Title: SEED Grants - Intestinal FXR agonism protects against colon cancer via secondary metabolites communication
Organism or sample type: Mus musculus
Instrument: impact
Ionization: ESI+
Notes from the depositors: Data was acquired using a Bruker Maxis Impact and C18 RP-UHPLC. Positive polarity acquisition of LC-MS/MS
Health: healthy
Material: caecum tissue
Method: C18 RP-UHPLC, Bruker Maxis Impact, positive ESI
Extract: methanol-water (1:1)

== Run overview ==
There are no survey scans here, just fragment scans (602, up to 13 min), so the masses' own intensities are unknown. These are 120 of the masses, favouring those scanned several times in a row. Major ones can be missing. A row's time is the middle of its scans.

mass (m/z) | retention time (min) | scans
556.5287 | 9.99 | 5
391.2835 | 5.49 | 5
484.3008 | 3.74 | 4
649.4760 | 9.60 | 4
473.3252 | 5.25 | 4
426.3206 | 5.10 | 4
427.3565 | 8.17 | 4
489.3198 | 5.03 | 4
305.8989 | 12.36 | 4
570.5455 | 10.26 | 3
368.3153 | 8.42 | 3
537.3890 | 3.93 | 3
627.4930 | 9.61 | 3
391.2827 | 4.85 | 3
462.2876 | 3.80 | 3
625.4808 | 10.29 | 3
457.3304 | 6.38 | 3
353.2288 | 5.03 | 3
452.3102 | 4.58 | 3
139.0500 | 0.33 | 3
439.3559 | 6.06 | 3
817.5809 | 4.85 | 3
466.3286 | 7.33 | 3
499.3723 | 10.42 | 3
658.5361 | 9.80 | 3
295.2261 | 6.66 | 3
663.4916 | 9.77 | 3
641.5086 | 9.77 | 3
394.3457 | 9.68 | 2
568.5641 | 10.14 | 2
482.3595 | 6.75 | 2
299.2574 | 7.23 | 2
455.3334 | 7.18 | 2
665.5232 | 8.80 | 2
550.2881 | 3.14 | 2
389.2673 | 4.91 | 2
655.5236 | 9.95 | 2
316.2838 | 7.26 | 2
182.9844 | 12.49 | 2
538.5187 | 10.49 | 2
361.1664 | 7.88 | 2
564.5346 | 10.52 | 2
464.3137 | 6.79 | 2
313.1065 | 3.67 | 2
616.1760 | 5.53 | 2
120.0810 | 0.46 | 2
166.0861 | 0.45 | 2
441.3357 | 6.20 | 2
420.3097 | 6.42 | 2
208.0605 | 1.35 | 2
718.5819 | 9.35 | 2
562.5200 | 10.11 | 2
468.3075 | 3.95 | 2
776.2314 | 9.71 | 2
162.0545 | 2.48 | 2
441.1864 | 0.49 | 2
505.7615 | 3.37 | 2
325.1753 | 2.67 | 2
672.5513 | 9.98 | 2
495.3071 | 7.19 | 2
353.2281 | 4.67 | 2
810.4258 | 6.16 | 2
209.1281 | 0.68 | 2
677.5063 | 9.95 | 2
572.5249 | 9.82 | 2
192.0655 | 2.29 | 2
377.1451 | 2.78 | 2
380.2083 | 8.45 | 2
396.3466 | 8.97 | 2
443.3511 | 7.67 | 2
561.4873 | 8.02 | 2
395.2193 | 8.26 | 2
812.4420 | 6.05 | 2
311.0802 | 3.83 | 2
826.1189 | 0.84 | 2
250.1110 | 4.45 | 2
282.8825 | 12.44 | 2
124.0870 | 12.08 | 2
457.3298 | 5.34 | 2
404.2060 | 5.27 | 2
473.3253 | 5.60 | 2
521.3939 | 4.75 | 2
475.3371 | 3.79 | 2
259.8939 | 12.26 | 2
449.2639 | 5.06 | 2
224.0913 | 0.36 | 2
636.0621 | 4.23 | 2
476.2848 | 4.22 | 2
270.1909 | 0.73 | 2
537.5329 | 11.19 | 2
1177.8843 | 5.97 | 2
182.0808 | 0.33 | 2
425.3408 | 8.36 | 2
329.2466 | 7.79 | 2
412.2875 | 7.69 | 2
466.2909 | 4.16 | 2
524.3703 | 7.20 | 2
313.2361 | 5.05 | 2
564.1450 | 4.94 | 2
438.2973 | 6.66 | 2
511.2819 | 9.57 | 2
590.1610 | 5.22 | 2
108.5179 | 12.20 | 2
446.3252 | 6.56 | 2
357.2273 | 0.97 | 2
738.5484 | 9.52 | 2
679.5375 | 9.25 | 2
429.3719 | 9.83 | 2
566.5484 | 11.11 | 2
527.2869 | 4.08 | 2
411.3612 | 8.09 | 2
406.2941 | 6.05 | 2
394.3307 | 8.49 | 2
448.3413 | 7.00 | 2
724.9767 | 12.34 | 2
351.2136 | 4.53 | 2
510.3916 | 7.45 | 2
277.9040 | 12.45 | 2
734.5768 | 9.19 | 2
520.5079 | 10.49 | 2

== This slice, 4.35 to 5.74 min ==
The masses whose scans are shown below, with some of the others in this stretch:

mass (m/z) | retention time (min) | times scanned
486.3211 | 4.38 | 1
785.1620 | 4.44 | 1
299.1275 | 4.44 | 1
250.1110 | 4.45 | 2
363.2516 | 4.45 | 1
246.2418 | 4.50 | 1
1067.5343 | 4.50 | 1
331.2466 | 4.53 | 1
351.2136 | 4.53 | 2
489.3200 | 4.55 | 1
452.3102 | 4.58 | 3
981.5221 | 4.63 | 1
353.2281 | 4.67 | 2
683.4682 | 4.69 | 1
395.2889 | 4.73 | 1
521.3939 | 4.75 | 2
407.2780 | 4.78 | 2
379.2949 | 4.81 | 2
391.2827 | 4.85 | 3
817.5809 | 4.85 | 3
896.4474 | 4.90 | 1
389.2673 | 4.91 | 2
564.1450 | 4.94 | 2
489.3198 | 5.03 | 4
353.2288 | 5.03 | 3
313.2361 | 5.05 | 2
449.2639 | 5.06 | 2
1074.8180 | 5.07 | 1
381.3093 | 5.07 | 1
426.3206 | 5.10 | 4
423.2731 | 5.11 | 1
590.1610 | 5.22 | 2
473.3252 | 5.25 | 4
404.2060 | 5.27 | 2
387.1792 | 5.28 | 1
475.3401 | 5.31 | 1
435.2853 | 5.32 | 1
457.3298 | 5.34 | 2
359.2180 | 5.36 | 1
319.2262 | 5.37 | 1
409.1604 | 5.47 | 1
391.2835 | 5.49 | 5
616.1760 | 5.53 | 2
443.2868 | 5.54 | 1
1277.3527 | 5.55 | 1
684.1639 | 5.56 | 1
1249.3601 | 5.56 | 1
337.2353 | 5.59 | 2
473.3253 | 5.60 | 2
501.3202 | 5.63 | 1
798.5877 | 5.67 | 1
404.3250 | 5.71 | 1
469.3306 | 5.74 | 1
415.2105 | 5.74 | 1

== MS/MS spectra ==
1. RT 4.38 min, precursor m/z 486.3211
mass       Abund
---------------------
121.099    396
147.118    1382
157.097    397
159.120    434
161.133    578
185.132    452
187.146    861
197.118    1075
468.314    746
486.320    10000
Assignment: Best ion formula, uncertain: C29H44NO5+.

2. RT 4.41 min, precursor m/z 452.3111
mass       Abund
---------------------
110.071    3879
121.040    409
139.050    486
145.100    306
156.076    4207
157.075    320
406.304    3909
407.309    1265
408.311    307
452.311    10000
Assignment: Fragment formulas: 406.304 C23H40N3O3+, 156.076 C6H10N3O2+. Ion C24H42N3O5+, likely [M+H]+ of C24H41N3O5; structure open.
Ranked candidates for C24H41N3O5 [M+H]+: O=C(O)CCCCCCCCCCCCCCCCC(=O)NC(Cc1cnc[nH]1)C(=O)O (in silico) 12% | O=C(CCCCCCCC1OC1CCCCCCCCO)NC(Cc1cnc[nH]1)C(=O)O (in silico) 4% | other 84%

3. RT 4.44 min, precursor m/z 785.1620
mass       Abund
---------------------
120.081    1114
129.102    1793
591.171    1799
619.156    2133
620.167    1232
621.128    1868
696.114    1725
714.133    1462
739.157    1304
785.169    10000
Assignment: Losses from the precursor: CH2O2 to 739.157. Fragments with one fitting formula: 129.102 C6H13N2O+.

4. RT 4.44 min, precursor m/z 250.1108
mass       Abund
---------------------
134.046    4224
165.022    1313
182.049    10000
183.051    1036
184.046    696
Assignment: Assigned product ions: 182.049 C6H8N5S+, 165.022 C6H5N4S+, 134.046 C5H4N5+. Ion C11H16N5S+, likely [M+H]+ of C11H15N5S; structure open.
Ranked candidates for C11H15N5S [M+H]+: N-(3-methylbut-2-enyl)-2-methylsulfanyl-7H-purin-6-amine, CSc1nc(NCC=C(C)C)c2[nH]cnc2n1 34% | other 66%

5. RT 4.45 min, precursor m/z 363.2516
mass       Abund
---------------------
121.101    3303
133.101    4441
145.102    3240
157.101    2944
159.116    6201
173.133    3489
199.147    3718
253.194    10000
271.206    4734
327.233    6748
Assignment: Ion C22H35O4+, likely [M+H]+ of C22H34O4; structure open.
Ranked candidates: Dinorhyocholic acid, CC(C(=O)O)C1CCC2C3C(O)C(O)C4CC(O)CCC4(C)C3CCC12C as [M+H-H2O]+ 12% | CC1C(=O)OC2CC3C4CCC5CC(O)C(O)CC5(C)C4CCC3(C)C21 as [M+H]+ 9% | CC(C(=O)O)C1CCC2C3CCC4CC(O)CCC4(C)C3C(=O)CC12C as [M+H]+ 8% | Dinoravicholic acid, CC(C(=O)O)C1C(O)CC2C3C(O)CC4CC(O)CCC4(C)C3CCC21C as [M+H-H2O]+ 7% | other 64%

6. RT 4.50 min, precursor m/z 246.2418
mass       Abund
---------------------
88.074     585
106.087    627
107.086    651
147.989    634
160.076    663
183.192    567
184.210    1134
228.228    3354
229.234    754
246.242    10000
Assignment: The ion is C14H32NO2+. A better scan would help confirm this.

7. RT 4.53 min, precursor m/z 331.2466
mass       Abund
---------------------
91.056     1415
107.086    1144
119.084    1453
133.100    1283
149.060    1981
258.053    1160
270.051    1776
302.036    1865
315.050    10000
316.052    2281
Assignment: Best ion formula, uncertain: C18H35O5+. Some main peaks are unassigned, so the spectrum may be mixed.

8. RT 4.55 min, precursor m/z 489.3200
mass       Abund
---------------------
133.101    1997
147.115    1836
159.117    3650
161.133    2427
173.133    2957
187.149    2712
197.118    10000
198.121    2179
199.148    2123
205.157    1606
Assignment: Peaks explained: 187.149 C14H19+, 173.133 C13H17+, 159.117 C12H15+. Best ion formula, uncertain: C29H45O6+.

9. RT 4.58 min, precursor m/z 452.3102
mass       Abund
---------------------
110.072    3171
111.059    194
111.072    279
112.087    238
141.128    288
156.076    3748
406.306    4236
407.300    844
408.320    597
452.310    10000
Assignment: Ion C24H42N3O5+, likely [M+H]+ of C24H41N3O5; structure open. Likely class: Carboxylic acids and derivatives.
Ranked candidates for C24H41N3O5 [M+H]+: O=C(O)CCCCCCCCCCCCCCCCC(=O)NC(Cc1cnc[nH]1)C(=O)O (in silico) 12% | O=C(CCCCCCCC1OC1CCCCCCCCO)NC(Cc1cnc[nH]1)C(=O)O (in silico) 4% | other 84%

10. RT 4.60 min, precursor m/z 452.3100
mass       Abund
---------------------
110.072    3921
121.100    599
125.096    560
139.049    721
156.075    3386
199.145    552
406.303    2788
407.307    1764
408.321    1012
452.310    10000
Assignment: Losses from the precursor: CO2 to 408.321. Best ion formula, uncertain: C24H42N3O5+. A better scan would help confirm this.

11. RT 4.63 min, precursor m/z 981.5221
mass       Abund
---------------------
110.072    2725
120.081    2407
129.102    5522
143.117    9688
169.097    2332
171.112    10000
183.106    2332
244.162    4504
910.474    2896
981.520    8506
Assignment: Fragments with one fitting formula: 169.097 C8H13N2O2+, 120.081 C8H10N+. Possible markers: 120.081 (phenylalanine immonium).

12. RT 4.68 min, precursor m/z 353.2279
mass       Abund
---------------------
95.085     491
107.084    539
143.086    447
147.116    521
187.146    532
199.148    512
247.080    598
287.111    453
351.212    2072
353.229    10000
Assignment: Best ion formula, uncertain: C18H34NaO5+. A better scan would help confirm this.

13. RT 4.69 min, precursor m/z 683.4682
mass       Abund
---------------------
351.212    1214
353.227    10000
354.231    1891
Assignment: Best ion formula, uncertain: C36H68NaO10+.

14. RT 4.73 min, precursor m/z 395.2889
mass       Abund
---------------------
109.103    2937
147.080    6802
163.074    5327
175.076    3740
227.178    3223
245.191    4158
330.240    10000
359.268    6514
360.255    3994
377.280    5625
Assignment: Losses from the precursor: 2 H2O to 359.268.

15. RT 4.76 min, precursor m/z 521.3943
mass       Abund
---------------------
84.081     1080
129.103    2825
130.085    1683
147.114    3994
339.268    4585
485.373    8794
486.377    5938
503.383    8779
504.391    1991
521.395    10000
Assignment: Assigned product ions: 503.383 C30H51N2O4+, 485.373 C30H49N2O3+, 130.085 C6H12NO2+, 84.081 C5H10N+. Lys-DCA, CC(CCC(=O)NC(CCCCN)C(=O)O)C1CCC2C3CCC4CC(O)CCC4(C)C3CC(O)C12C or a close isomer (C30H52N2O5, [M+H]+).
Ranked candidates for C30H52N2O5 [M+H]+: Lys-DCA, CC(CCC(=O)NC(CCCCN)C(=O)O)C1CCC2C3CCC4CC(O)CCC4(C)C3CC(O)C12C 15% | CC(CCC(=O)NCCCCC(N)C(=O)O)C1CCC2C3CCC4CC(O)CCC4(C)C3CC(O)C12C 3% | other 82%

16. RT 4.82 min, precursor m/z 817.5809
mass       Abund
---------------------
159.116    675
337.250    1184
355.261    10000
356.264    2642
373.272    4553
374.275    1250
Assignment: The ion is C48H81O10+. Likely class: Steroids and steroid derivatives.

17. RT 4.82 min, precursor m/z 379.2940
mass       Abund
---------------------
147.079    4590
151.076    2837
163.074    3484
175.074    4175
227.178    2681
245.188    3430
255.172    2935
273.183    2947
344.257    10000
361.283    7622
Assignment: Losses from the precursor: H2O to 361.283, H2O + NH3 to 344.257. Assigned product ions: 361.283 C22H37N2O2+, 344.257 C22H34NO2+, 175.074 C11H11O2+, 163.074 C10H11O2+, 151.076 C9H11O2+, 147.079 C10H11O+. Best ion formula, uncertain: C22H39N2O3+.

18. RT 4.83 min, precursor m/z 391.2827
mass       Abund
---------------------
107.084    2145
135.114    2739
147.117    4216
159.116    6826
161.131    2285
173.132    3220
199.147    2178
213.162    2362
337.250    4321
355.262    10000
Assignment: Assigned product ions: 355.262 C24H35O2+, 159.116 C12H15+, 147.117 C11H15+. Ion C24H39O4+, likely [M+H]+ of C24H38O4; structure open.
Ranked candidates: CC(CCC(=O)O)C1CCC2C3CC(=O)C4CC(O)CCC4(C)C3CCC12C as [M+H]+ 16% | 3beta,7beta-Dihydroxychol-5-en-24-oic Acid, CC(CCC(=O)O)C1CCC2C3C(O)C=C4CC(O)CCC4(C)C3CCC12C as [M+H]+ 6% | Muricholic acid, CC(CCC(=O)O)C1CCC2C3C(O)C(O)C4CC(O)CCC4(C)C3CCC12C as [M+H-H2O]+ 4% | 12alpha-hydroxy-3-oxo-5beta-cholan-24-oate, CC(CCC(=O)O)C1CCC2C3CCC4CC(=O)CCC4(C)C3CC(O)C12C as [M+H]+ 4% | other 70%

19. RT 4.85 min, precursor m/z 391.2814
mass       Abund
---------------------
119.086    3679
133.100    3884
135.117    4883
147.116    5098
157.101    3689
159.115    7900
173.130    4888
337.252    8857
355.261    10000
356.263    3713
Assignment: Losses from the precursor: 2 H2O to 355.261. The ion is C24H39O4+. A better scan would help confirm this.

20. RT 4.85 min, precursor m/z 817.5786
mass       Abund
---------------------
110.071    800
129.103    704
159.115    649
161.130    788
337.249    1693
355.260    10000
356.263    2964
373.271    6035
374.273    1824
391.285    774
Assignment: The ion is C48H81O10+. A better scan would help confirm this.

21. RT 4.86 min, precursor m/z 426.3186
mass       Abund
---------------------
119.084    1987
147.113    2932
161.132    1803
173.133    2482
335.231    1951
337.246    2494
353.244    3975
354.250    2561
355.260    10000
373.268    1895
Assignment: The ion is C24H44NO5+. A better scan would help confirm this. Some main peaks are unassigned, so the spectrum may be mixed.

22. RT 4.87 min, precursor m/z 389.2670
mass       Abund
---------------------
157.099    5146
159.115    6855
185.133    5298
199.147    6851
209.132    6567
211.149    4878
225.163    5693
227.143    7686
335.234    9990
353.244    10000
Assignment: Losses from the precursor: 3 H2O to 335.234. The ion is C24H37O4+.

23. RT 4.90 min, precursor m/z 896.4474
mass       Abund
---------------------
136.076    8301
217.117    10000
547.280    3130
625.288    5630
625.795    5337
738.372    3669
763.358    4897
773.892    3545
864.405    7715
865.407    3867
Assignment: Losses from the precursor: CH5N to 865.407. Fragments with one fitting formula: 136.076 C8H10NO+. Possible markers: 136.076 (tyrosine immonium).

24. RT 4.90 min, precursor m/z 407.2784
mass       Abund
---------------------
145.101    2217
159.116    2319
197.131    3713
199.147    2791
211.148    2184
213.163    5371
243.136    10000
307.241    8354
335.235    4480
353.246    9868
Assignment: Peaks explained: 353.246 C24H33O2+, 307.241 C23H31+. C24H38O5, seen as [M+H]+. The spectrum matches 3-alpha-7-beta-12-keto, CC(CCC(=O)O)C1CCC2C3C(O)CC4CC(O)CCC4(C)C3CC(=O)C12C (MSI level 2). Regioisomers cannot be ruled out by MS2.

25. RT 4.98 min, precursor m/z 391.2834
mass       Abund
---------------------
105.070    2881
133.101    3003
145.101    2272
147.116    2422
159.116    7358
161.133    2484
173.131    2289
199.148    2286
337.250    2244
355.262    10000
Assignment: Ion C24H39O4+, likely [M+H]+ of C24H38O4; structure open. Likely class: Steroids and steroid derivatives.
Ranked candidates for C24H38O4 [M+H]+: CC(CCC(=O)O)C1CCC2C3CC(=O)C4CC(O)CCC4(C)C3CCC12C 9% | 3beta,7beta-Dihydroxychol-5-en-24-oic Acid, CC(CCC(=O)O)C1CCC2C3C(O)C=C4CC(O)CCC4(C)C3CCC12C 5% | other 86%

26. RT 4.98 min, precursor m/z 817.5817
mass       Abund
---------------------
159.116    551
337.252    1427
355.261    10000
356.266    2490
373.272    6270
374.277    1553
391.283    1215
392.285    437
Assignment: The ion is C48H81O10+. Likely class: Steroids and steroid derivatives.

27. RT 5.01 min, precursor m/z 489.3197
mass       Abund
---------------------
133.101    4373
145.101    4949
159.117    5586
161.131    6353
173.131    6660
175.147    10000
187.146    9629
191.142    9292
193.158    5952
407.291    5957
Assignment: Ion C29H45O6+, likely [M+H]+ of C29H44O6; structure open.
Ranked candidates for C29H44O6 [M+H]+: CC1(C)CCC2(C(=O)O)CCC3=C(CCC4C3(C)CCC3C4(C)CC(O)C(O)C3(C)C(=O)O)C2C1 15% | other 85%

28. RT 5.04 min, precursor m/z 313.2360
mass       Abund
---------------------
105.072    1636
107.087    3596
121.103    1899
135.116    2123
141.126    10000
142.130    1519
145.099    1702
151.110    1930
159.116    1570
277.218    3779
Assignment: Fragment formulas: 141.126 C9H17O+, 135.116 C10H15+. Best ion formula, uncertain: C18H33O4+.

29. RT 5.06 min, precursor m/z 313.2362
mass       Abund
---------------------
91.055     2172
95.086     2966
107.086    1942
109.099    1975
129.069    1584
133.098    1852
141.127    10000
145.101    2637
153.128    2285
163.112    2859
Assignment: The ion is C18H33O4+.

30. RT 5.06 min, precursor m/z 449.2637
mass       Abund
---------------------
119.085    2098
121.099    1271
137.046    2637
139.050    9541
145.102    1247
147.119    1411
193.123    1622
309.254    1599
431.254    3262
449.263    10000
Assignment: Losses from the precursor: H2O to 431.254. Fragments: 431.254 C24H35N2O5+, 309.254 C18H33N2O2+, 139.050 C6H7N2O2+, 119.085 C9H11+. Best ion formula, uncertain: C24H37N2O6+.

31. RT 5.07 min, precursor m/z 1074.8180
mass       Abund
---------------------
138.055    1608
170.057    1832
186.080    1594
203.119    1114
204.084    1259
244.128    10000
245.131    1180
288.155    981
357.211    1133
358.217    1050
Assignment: Fragments with one fitting formula: 138.055 C7H8NO2+.

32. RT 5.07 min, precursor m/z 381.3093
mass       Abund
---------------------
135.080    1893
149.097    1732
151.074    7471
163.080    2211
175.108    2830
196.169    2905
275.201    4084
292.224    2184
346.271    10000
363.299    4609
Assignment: Losses from the precursor: H2O to 363.299, H2O + NH3 to 346.271. Best ion formula, uncertain: C22H41N2O3+. A better scan would help confirm this.

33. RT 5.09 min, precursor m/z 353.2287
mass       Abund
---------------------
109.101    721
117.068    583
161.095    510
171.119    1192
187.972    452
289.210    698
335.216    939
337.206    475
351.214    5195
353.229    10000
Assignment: Fragments with one fitting formula: 109.101 C8H13+.

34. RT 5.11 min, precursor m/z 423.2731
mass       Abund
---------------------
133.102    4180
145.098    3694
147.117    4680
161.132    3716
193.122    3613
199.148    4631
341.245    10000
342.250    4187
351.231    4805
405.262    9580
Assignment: Losses from the precursor: H2O to 405.262. The ion is C24H39O6+. A better scan would help confirm this.

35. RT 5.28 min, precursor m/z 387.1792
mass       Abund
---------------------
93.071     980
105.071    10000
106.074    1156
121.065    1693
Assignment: Ion C22H27O6+, likely [M+H]+ of C22H26O6; structure open. A better scan would help confirm this.
Ranked candidates for C22H26O6 [M+H]+: Cc1ccc(C2OC3COC(c4ccc(C)cc4)OC3C(C(O)CO)O2)cc1 33% | Cc1ccc(C2OCC(C(O)C(O)C3COC(c4ccc(C)cc4)O3)O2)cc1 10% | Cc1ccc(C2OC3COC(c4ccccc4C)OC3C(C(O)CO)O2)cc1 5% | Cc1cccc(C2OC3COC(c4cccc(C)c4)OC3C(C(O)CO)O2)c1 4% | Cc1ccccc1C1OC2COC(c3ccccc3C)OC2C(C(O)CO)O1 3% | other 45%

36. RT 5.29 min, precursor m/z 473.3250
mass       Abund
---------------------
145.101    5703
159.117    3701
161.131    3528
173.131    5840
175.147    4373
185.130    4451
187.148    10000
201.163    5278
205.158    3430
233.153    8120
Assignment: Peaks explained: 233.153 C15H21O2+, 201.163 C15H21+, 187.148 C14H19+, 145.101 C11H13+. Ion C29H45O5+, likely [M+H]+ of C29H44O5; structure open.

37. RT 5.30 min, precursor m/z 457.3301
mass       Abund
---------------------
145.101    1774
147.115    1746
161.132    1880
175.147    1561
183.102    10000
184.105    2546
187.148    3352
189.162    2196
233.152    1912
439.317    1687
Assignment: Fragment formulas: 189.162 C14H21+, 187.148 C14H19+, 183.102 C10H15O3+. The ion is C29H45O4+.
Ranked candidates for C29H44O4 [M+H]+: 30-Norhederagenin, C=C1CCC2(C(=O)O)CCC3(C)C(=CCC4C5(C)CCC(O)C(C)(CO)C5CCC43C)C2C1 18% | other 82%

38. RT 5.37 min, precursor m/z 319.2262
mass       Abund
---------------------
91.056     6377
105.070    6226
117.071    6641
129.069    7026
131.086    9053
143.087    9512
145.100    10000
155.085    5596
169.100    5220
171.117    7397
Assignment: Assigned product ions: 171.117 C13H15+, 131.086 C10H11+. The ion is C20H31O3+.

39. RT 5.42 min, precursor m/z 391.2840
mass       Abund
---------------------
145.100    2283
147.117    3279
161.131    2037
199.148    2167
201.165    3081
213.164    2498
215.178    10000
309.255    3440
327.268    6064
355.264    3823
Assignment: [M+H]+, C24H38O4, CC(CCC(=O)O)C1CCC2C3CCC4CC(O)CCC4(C)C3CC(=O)C12C, 12-Ketolithocholic acid [level 2] No standard was run, so an isomer is possible.

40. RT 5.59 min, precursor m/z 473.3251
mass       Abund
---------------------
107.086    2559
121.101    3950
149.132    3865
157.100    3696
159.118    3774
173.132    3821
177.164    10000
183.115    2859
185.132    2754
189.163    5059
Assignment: Ion C29H45O5+, likely [M+H]+ of C29H44O5; structure open.

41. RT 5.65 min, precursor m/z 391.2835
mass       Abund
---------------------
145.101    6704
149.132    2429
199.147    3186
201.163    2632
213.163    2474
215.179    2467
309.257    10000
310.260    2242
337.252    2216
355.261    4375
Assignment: Neutral losses: H4O2 (two waters) to 355.261. [M+H]+ of 12-Ketolithocholic acid (C24H38O4); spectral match. CC(CCC(=O)O)C1CCC2C3CCC4CC(O)CCC4(C)C3CC(=O)C12C

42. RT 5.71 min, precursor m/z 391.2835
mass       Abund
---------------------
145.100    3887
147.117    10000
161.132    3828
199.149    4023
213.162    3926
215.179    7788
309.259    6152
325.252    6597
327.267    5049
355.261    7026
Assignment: Formula C24H38O4, ion [M+H]+. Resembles 12-Ketolithocholic acid (CC(CCC(=O)O)C1CCC2C3CCC4CC(O)CCC4(C)C3CC(=O)C12C) but not peak for peak; possibly an isomer.

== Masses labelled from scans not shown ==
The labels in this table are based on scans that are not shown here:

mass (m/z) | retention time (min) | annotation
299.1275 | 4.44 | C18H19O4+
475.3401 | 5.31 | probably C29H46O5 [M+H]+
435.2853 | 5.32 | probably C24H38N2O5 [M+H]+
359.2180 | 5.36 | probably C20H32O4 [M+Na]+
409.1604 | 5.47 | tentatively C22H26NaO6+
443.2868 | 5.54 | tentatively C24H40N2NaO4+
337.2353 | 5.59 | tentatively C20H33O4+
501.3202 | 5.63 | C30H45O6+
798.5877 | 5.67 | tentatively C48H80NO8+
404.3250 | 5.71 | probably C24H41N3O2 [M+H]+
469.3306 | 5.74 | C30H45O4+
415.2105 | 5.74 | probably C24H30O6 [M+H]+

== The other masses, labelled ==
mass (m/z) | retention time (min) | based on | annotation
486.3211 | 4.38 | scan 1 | tentatively C29H44NO5+
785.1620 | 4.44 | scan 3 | no label
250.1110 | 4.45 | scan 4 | probably C11H15N5S [M+H]+
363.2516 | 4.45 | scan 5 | probably C22H34O4 [M+H]+
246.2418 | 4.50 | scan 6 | probably C14H32NO2+
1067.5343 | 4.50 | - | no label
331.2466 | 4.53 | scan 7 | tentatively C18H35O5+ (the spectrum may be mixed)
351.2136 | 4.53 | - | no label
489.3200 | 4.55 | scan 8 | tentatively C29H45O6+
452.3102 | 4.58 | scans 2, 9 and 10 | probably C24H41N3O5 [M+H]+
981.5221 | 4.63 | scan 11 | no label
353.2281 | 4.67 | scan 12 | tentatively C18H34NaO5+
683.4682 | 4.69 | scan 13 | tentatively C36H68NaO10+
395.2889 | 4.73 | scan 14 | no label
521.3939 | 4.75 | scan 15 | Lys-DCA or an isomer, C30H52N2O5 [M+H]+
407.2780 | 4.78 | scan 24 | putatively 3-alpha-7-beta-12-keto, C24H38O5 [M+H]+
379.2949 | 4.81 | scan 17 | tentatively C22H39N2O3+
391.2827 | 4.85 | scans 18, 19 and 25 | probably C24H38O4 [M+H]+
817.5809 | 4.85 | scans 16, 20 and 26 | C48H81O10+
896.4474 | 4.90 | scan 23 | no label
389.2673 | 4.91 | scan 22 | probably C24H37O4+
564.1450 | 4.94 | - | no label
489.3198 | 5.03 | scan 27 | probably C29H44O6 [M+H]+
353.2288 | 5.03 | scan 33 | no label
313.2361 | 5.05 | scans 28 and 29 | tentatively C18H33O4+
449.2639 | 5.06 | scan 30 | tentatively C24H37N2O6+
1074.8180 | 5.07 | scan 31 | no label
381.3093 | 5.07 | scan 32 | tentatively C22H41N2O3+
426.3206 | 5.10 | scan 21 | probably C24H44NO5+ (the spectrum may be mixed)
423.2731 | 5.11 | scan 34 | probably C24H39O6+
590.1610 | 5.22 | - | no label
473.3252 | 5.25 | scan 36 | probably C29H44O5 [M+H]+
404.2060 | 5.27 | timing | probably [M+NH4]+ of the molecule that gives 387.1792 (C22H26O6)
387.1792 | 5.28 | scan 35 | probably C22H26O6 [M+H]+
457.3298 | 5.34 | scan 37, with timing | probably [M+H-H2O]+ of the molecule that gives 475.3401 (C29H46O5)
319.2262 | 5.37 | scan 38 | probably C20H31O3+
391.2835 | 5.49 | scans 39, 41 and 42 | putatively 12-Ketolithocholic acid, C24H38O4 [M+H]+
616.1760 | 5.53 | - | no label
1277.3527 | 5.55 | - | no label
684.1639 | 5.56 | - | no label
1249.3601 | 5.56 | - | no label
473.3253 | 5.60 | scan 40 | probably C29H44O5 [M+H]+

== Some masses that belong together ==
- At 5.28 min, 2 masses probably come from one molecule, C22H26O6: 387.1792 [M+H]+ and 404.2060 [M+NH4]+.
- At 5.31 min, 2 masses probably come from one molecule, C29H46O5: 475.3401 [M+H]+ and 457.3298 [M+H-H2O]+.